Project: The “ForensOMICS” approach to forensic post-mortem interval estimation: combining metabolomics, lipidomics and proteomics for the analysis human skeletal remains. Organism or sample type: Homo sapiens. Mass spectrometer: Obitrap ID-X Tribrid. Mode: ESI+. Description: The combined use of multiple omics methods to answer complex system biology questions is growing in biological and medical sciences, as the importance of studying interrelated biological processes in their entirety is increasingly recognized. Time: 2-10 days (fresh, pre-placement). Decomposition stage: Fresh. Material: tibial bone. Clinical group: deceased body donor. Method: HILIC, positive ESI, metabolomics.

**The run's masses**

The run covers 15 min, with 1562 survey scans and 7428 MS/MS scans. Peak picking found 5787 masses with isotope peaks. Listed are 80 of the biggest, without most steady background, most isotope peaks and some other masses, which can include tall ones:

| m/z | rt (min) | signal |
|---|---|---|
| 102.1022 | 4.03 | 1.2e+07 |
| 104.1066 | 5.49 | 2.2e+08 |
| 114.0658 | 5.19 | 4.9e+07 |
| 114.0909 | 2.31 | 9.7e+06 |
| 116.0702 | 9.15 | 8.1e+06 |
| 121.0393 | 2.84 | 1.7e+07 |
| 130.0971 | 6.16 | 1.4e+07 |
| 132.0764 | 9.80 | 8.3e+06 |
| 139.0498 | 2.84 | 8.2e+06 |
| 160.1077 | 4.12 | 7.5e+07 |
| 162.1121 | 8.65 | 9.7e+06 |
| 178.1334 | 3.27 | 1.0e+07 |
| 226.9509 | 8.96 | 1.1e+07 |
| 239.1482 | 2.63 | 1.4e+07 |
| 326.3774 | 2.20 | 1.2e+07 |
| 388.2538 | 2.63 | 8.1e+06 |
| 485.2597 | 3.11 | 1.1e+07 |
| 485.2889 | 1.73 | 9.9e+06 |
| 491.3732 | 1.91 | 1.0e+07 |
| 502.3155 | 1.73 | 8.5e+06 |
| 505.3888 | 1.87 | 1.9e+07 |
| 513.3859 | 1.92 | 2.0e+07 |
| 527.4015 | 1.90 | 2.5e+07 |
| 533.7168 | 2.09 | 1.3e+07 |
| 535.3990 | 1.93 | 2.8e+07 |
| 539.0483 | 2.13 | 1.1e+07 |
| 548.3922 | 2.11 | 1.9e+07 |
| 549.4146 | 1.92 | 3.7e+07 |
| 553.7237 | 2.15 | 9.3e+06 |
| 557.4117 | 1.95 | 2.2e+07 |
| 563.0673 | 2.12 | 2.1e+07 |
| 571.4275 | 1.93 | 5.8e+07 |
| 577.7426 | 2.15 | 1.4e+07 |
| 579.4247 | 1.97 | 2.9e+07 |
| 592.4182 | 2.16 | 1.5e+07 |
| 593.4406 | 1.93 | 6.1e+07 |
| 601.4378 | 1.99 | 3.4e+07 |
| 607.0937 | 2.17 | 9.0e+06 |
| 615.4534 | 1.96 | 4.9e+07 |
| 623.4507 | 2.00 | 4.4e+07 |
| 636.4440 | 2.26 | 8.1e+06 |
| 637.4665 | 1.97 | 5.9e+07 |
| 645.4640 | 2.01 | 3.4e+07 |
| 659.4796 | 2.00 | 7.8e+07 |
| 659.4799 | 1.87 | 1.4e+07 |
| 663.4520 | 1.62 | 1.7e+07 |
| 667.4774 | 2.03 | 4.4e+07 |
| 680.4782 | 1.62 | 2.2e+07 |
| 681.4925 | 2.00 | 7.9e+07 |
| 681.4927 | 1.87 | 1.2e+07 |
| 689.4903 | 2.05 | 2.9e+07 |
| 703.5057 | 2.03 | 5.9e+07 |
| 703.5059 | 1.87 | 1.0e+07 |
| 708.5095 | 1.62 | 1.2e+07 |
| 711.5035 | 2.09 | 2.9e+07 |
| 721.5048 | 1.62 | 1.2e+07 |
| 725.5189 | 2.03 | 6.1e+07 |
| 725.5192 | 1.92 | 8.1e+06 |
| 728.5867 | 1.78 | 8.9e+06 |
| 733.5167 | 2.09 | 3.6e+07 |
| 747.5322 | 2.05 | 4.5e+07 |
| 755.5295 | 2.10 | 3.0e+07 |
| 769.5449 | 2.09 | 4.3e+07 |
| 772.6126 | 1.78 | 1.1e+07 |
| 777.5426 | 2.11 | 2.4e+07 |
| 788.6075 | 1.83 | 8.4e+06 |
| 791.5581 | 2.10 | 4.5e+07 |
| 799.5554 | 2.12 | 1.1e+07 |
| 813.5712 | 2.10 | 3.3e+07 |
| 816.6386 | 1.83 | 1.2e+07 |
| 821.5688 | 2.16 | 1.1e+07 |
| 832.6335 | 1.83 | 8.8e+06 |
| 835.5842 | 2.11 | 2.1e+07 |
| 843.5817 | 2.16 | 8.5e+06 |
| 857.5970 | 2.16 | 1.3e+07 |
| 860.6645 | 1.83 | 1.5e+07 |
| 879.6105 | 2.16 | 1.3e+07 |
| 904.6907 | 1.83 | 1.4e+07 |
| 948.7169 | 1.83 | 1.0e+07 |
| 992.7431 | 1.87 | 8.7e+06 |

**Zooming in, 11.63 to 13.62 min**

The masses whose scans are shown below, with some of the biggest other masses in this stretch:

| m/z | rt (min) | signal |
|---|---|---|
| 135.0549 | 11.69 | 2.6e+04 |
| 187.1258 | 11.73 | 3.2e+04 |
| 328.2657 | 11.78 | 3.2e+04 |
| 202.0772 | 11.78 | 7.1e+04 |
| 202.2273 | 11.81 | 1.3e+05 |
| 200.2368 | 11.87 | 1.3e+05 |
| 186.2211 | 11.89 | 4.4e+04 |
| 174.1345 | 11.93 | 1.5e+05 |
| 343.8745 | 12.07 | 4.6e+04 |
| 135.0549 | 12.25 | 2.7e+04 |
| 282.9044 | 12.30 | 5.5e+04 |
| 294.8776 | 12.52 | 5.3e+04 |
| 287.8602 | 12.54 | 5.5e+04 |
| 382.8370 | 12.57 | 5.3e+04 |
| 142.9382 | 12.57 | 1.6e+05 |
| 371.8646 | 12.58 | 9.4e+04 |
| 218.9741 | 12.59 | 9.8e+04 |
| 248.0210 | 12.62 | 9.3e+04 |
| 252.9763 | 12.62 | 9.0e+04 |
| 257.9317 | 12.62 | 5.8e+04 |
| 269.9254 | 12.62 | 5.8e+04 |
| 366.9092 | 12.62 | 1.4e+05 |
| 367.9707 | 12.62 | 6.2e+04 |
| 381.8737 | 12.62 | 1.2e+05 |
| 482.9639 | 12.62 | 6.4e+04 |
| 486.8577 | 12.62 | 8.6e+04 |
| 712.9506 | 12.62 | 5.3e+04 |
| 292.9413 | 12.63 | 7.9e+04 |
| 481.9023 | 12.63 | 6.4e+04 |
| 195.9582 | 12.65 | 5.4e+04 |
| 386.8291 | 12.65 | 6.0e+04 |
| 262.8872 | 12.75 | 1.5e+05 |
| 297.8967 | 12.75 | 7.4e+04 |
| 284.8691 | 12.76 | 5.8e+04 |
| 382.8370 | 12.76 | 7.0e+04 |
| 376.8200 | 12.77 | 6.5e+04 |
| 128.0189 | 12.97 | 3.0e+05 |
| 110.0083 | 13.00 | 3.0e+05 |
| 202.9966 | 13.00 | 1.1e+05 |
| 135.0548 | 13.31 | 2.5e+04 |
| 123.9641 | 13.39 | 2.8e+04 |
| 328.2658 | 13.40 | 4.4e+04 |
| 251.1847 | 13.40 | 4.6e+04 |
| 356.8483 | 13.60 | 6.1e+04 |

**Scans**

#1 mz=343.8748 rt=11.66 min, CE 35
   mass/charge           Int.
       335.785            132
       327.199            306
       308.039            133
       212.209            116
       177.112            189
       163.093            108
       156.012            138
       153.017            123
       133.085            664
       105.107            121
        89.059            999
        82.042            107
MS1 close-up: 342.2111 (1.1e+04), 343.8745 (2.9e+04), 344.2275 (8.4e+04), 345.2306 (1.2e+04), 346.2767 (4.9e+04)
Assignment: Unknown. The spectrum may be mixed.

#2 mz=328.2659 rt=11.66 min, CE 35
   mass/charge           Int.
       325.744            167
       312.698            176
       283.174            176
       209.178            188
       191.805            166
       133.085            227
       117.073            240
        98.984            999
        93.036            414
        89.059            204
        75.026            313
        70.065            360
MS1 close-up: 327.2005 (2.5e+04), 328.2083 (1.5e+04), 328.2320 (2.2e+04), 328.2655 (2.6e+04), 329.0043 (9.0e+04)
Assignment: Tentative composition C19H38NOS+. This ion alone may not settle the call. Some main peaks are unassigned, so the spectrum may be mixed. The spectrum may be mixed.

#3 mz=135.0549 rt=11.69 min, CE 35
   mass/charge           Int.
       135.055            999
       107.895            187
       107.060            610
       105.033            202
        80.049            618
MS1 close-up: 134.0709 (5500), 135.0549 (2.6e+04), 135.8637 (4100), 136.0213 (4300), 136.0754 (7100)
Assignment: C7H7N2O+; most likely C7H6N2O as [M+H]+. No structure assigned.
Structure candidates for C7H6N2O [M+H]+, most likely first: 1,2-dihydropyrrolo[2,3-c]pyridin-3-one, O=C1CNc2cnccc21 (28%) | 1,7-dihydropyrrolo[2,3-c]pyridin-4-one, O=C1C=NCc2[nH]ccc21 (6%) | 1H-pyrrolo[3,2-c]pyridin-2-ol, Oc1cc2cnccc2[nH]1 (6%) | other (60%)
Peak assignments: 80.049 = C5H6N+ loss of C2HNO | 107.060 = C6H7N2+ loss of CO | 135.055 = C7H7N2O+ (precursor)

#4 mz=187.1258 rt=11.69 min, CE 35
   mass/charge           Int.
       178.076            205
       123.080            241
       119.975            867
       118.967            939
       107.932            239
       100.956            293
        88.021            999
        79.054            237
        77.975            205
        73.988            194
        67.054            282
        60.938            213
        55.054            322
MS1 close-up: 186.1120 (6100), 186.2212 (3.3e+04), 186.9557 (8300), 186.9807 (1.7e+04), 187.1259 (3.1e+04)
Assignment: Composition C9H19N2S+; not identified further. This scan alone may not settle the call. Some main peaks are unassigned, so the spectrum may be mixed.

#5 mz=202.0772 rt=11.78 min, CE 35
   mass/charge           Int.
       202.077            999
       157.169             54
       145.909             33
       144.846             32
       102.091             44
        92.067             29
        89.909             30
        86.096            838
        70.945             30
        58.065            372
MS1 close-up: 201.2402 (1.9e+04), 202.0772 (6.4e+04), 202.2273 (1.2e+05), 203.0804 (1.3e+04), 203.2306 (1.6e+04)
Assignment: Not annotated. The spectrum may be mixed.

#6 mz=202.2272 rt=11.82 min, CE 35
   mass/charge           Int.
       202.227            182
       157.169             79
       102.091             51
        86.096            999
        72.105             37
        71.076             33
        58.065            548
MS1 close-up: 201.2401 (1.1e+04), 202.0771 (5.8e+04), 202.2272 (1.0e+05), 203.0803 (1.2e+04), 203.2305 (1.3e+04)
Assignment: [M+H]+ of C11H27N3; best candidate, uncertain: 2,6,10-Trimethyl-2,6,10-triazaundecane, CN(C)CCCN(C)CCCN(C)C. Class: Organonitrogen compounds.
Structure candidates for C11H27N3 [M+H]+, most likely first: 2,6,10-Trimethyl-2,6,10-triazaundecane, CN(C)CCCN(C)CCCN(C)C (63%) | other (37%)
Peak assignments: 58.065 = C3H8N+ | 86.096 = C5H12N+ | 157.169 = C9H21N2+ loss of C2H7N | 202.227 = C11H28N3+ (precursor)

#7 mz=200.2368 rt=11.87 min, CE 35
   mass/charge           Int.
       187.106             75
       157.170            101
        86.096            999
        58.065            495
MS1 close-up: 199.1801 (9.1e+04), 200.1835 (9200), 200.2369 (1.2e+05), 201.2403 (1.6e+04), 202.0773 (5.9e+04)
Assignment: Composition C13H30N+; not identified further. Class: Organonitrogen compounds.
Structure candidates for C13H30N [M]+, most likely first: diethyl-methyl-octylazanium, CCCCCCCC[N+](C)(CC)CC (10%) | triethyl(heptyl)azanium, CCCCCCC[N+](CC)(CC)CC (4%) | other (86%)
Peak assignments: 58.065 = C3H8N+ | 86.096 = C5H12N+

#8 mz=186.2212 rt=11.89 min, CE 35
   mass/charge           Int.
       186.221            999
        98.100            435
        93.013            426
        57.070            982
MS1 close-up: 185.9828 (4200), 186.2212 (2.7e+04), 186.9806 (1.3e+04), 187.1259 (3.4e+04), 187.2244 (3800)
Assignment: Composition C12H28N+; not identified further. Class: Organonitrogen compounds.
Peak assignments: 57.070 = C4H9+ | 186.221 = C12H28N+ (precursor)

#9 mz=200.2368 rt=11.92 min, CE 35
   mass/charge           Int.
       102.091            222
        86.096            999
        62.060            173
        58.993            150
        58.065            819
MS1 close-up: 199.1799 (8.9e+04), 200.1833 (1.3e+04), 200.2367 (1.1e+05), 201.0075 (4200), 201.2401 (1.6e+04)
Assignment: Composition C13H30N+; not identified further. Class: Organonitrogen compounds.
Structure candidates for C13H30N [M]+, most likely first: triethyl(heptyl)azanium, CCCCCCC[N+](CC)(CC)CC (12%) | diethyl-methyl-octylazanium, CCCCCCCC[N+](C)(CC)CC (9%) | other (79%)
Peak assignments: 58.065 = C3H8N+ | 86.096 = C5H12N+

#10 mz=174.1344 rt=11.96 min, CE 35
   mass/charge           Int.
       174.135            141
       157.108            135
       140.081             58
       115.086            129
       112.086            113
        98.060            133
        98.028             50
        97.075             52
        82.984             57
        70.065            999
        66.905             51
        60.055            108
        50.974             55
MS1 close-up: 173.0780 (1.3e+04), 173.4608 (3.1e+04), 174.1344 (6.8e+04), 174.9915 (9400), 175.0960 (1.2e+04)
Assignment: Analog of Arginine (N=C(N)NCCCC(N)C(=O)O); mass difference -0.9840, +HN -O. So [M+H]+ of C6H15N5O. Treat the relationship as a lead only.
Peak assignments: 70.065 = C4H8N+ | 97.075 = C5H9N2+ loss of CH7N3O | 112.086 = C5H10N3+ loss of CH6N2O | 115.086 = C5H11N2O+ loss of CH5N3 | 157.108 = C6H13N4O+ loss of NH3 | 174.135 = C6H16N5O+ (precursor)

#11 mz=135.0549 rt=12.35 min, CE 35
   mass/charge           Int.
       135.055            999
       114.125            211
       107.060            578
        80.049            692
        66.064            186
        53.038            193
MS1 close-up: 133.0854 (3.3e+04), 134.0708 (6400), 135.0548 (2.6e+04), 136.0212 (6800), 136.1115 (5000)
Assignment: Composition C7H7N2O+; not identified further.
Structure candidates for C7H6N2O [M+H]+, most likely first: 1,2-dihydropyrrolo[2,3-c]pyridin-3-one, O=C1CNc2cnccc21 (10%) | 5H-pyrazolo[1,5-a]pyridin-4-one, O=C1CC=Cn2nccc21 (7%) | pyrrolo[1,2-b]pyrazole-1-carbaldehyde, O=Cn1ccc2cccn21 (4%) | other (79%)
Peak assignments: 53.038 = C4H5+ loss of C3H2N2O | 80.049 = C5H6N+ loss of C2HNO | 107.060 = C6H7N2+ loss of CO | 135.055 = C7H7N2O+ (precursor)

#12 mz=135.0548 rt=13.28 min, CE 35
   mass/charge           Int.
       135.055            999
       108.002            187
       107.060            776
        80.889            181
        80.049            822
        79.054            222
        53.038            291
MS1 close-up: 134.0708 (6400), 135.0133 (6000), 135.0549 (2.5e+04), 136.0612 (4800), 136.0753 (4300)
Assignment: Composition C7H7N2O+; not identified further.
Peak assignments: 53.038 = C4H5+ loss of C3H2N2O | 79.054 = C6H7+ loss of CN2O | 80.049 = C5H6N+ loss of C2HNO | 107.060 = C6H7N2+ loss of CO | 135.055 = C7H7N2O+ (precursor)

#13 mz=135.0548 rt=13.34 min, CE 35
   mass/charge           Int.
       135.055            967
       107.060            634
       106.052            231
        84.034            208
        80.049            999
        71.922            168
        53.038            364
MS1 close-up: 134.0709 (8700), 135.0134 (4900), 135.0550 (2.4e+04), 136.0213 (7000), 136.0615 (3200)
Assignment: Composition C7H7N2O+; not identified further.
Peak assignments: 53.038 = C4H5+ loss of C3H2N2O | 80.049 = C5H6N+ loss of C2HNO | 106.052 = C6H6N2+• | 107.060 = C6H7N2+ loss of CO | 135.055 = C7H7N2O+ (precursor)

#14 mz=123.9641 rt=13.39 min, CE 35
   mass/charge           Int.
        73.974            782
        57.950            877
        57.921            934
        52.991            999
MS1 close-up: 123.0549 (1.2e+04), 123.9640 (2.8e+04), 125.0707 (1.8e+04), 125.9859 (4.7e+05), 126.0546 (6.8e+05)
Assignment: Likely inorganic or metal-containing ion.

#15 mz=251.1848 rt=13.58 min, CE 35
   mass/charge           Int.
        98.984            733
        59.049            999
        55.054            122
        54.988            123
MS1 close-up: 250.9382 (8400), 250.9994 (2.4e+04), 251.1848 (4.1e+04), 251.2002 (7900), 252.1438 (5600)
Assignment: Tentative composition C12H27O5+.
Structure candidates for C12H26O5 [M+H]+, most likely first: Tetrapropylene glycol, CC(O)COC(C)COC(C)COC(C)CO (26%) | CC(O)COC(C)COCC(C)OCC(C)O (3%) | other (71%)
Peak assignments: 55.054 = C4H7+ | 59.049 = C3H7O+

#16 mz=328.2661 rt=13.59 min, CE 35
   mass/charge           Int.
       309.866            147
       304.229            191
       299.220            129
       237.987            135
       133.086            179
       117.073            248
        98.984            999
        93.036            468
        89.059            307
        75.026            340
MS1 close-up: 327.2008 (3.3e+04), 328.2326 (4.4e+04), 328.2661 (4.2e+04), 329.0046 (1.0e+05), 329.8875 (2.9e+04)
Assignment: Not annotated. The spectrum may be mixed.

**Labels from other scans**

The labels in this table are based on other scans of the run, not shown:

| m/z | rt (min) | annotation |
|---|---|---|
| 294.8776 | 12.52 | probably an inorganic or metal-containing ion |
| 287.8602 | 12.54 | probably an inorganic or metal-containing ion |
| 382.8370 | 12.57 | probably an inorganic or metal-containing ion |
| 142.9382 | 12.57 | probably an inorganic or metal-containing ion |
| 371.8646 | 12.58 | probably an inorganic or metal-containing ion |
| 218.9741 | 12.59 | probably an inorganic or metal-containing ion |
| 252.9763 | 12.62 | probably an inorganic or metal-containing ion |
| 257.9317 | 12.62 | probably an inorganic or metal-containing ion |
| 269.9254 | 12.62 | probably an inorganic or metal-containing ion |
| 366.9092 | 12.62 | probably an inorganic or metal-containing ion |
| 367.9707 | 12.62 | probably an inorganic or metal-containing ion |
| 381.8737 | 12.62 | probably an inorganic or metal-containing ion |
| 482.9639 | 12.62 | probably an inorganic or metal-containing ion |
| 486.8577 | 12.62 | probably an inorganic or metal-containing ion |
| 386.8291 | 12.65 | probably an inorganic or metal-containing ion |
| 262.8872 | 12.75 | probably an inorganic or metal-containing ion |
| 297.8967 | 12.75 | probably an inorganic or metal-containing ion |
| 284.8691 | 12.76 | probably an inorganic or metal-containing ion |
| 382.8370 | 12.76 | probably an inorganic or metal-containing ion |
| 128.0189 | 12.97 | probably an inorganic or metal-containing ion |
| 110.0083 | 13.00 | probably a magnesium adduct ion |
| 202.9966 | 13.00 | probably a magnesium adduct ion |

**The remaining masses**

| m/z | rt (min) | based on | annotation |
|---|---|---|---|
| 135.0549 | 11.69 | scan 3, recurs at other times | probably C7H6N2O [M+H]+ (perhaps background, or a peak's tail) |
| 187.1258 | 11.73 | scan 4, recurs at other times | probably C9H19N2S+ (the spectrum may be mixed) (perhaps background, or a peak's tail) |
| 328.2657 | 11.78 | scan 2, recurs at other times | tentatively C19H38NOS+ (the spectrum may be mixed) (perhaps background, or a peak's tail) |
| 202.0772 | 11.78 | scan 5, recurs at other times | unlabelled (perhaps background, or a peak's tail) |
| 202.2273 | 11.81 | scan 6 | tentatively 2,6,10-Trimethyl-2,6,10-triazaundecane, C11H27N3 [M+H]+, usually a lab contaminant |
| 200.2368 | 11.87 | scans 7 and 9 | C13H30N+ |
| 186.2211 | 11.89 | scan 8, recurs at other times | C12H28N+ (perhaps background, or a peak's tail) |
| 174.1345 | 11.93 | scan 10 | probably C6H15N5O [M+H]+ |
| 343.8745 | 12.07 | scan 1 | unlabelled |
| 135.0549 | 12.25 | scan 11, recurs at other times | C7H7N2O+ (perhaps background, or a peak's tail) |
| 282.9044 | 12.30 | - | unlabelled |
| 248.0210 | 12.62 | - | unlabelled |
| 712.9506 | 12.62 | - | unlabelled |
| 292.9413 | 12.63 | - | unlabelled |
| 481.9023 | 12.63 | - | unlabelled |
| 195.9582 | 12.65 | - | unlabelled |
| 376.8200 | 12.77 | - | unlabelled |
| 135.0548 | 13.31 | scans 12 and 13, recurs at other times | C7H7N2O+ (perhaps background, or a peak's tail) |
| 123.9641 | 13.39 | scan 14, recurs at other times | probably an inorganic or metal-containing ion (perhaps background, or a peak's tail) |
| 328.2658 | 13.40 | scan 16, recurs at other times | unlabelled (perhaps background, or a peak's tail) |
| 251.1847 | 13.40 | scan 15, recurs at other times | tentatively C12H27O5+ (perhaps background, or a peak's tail) |
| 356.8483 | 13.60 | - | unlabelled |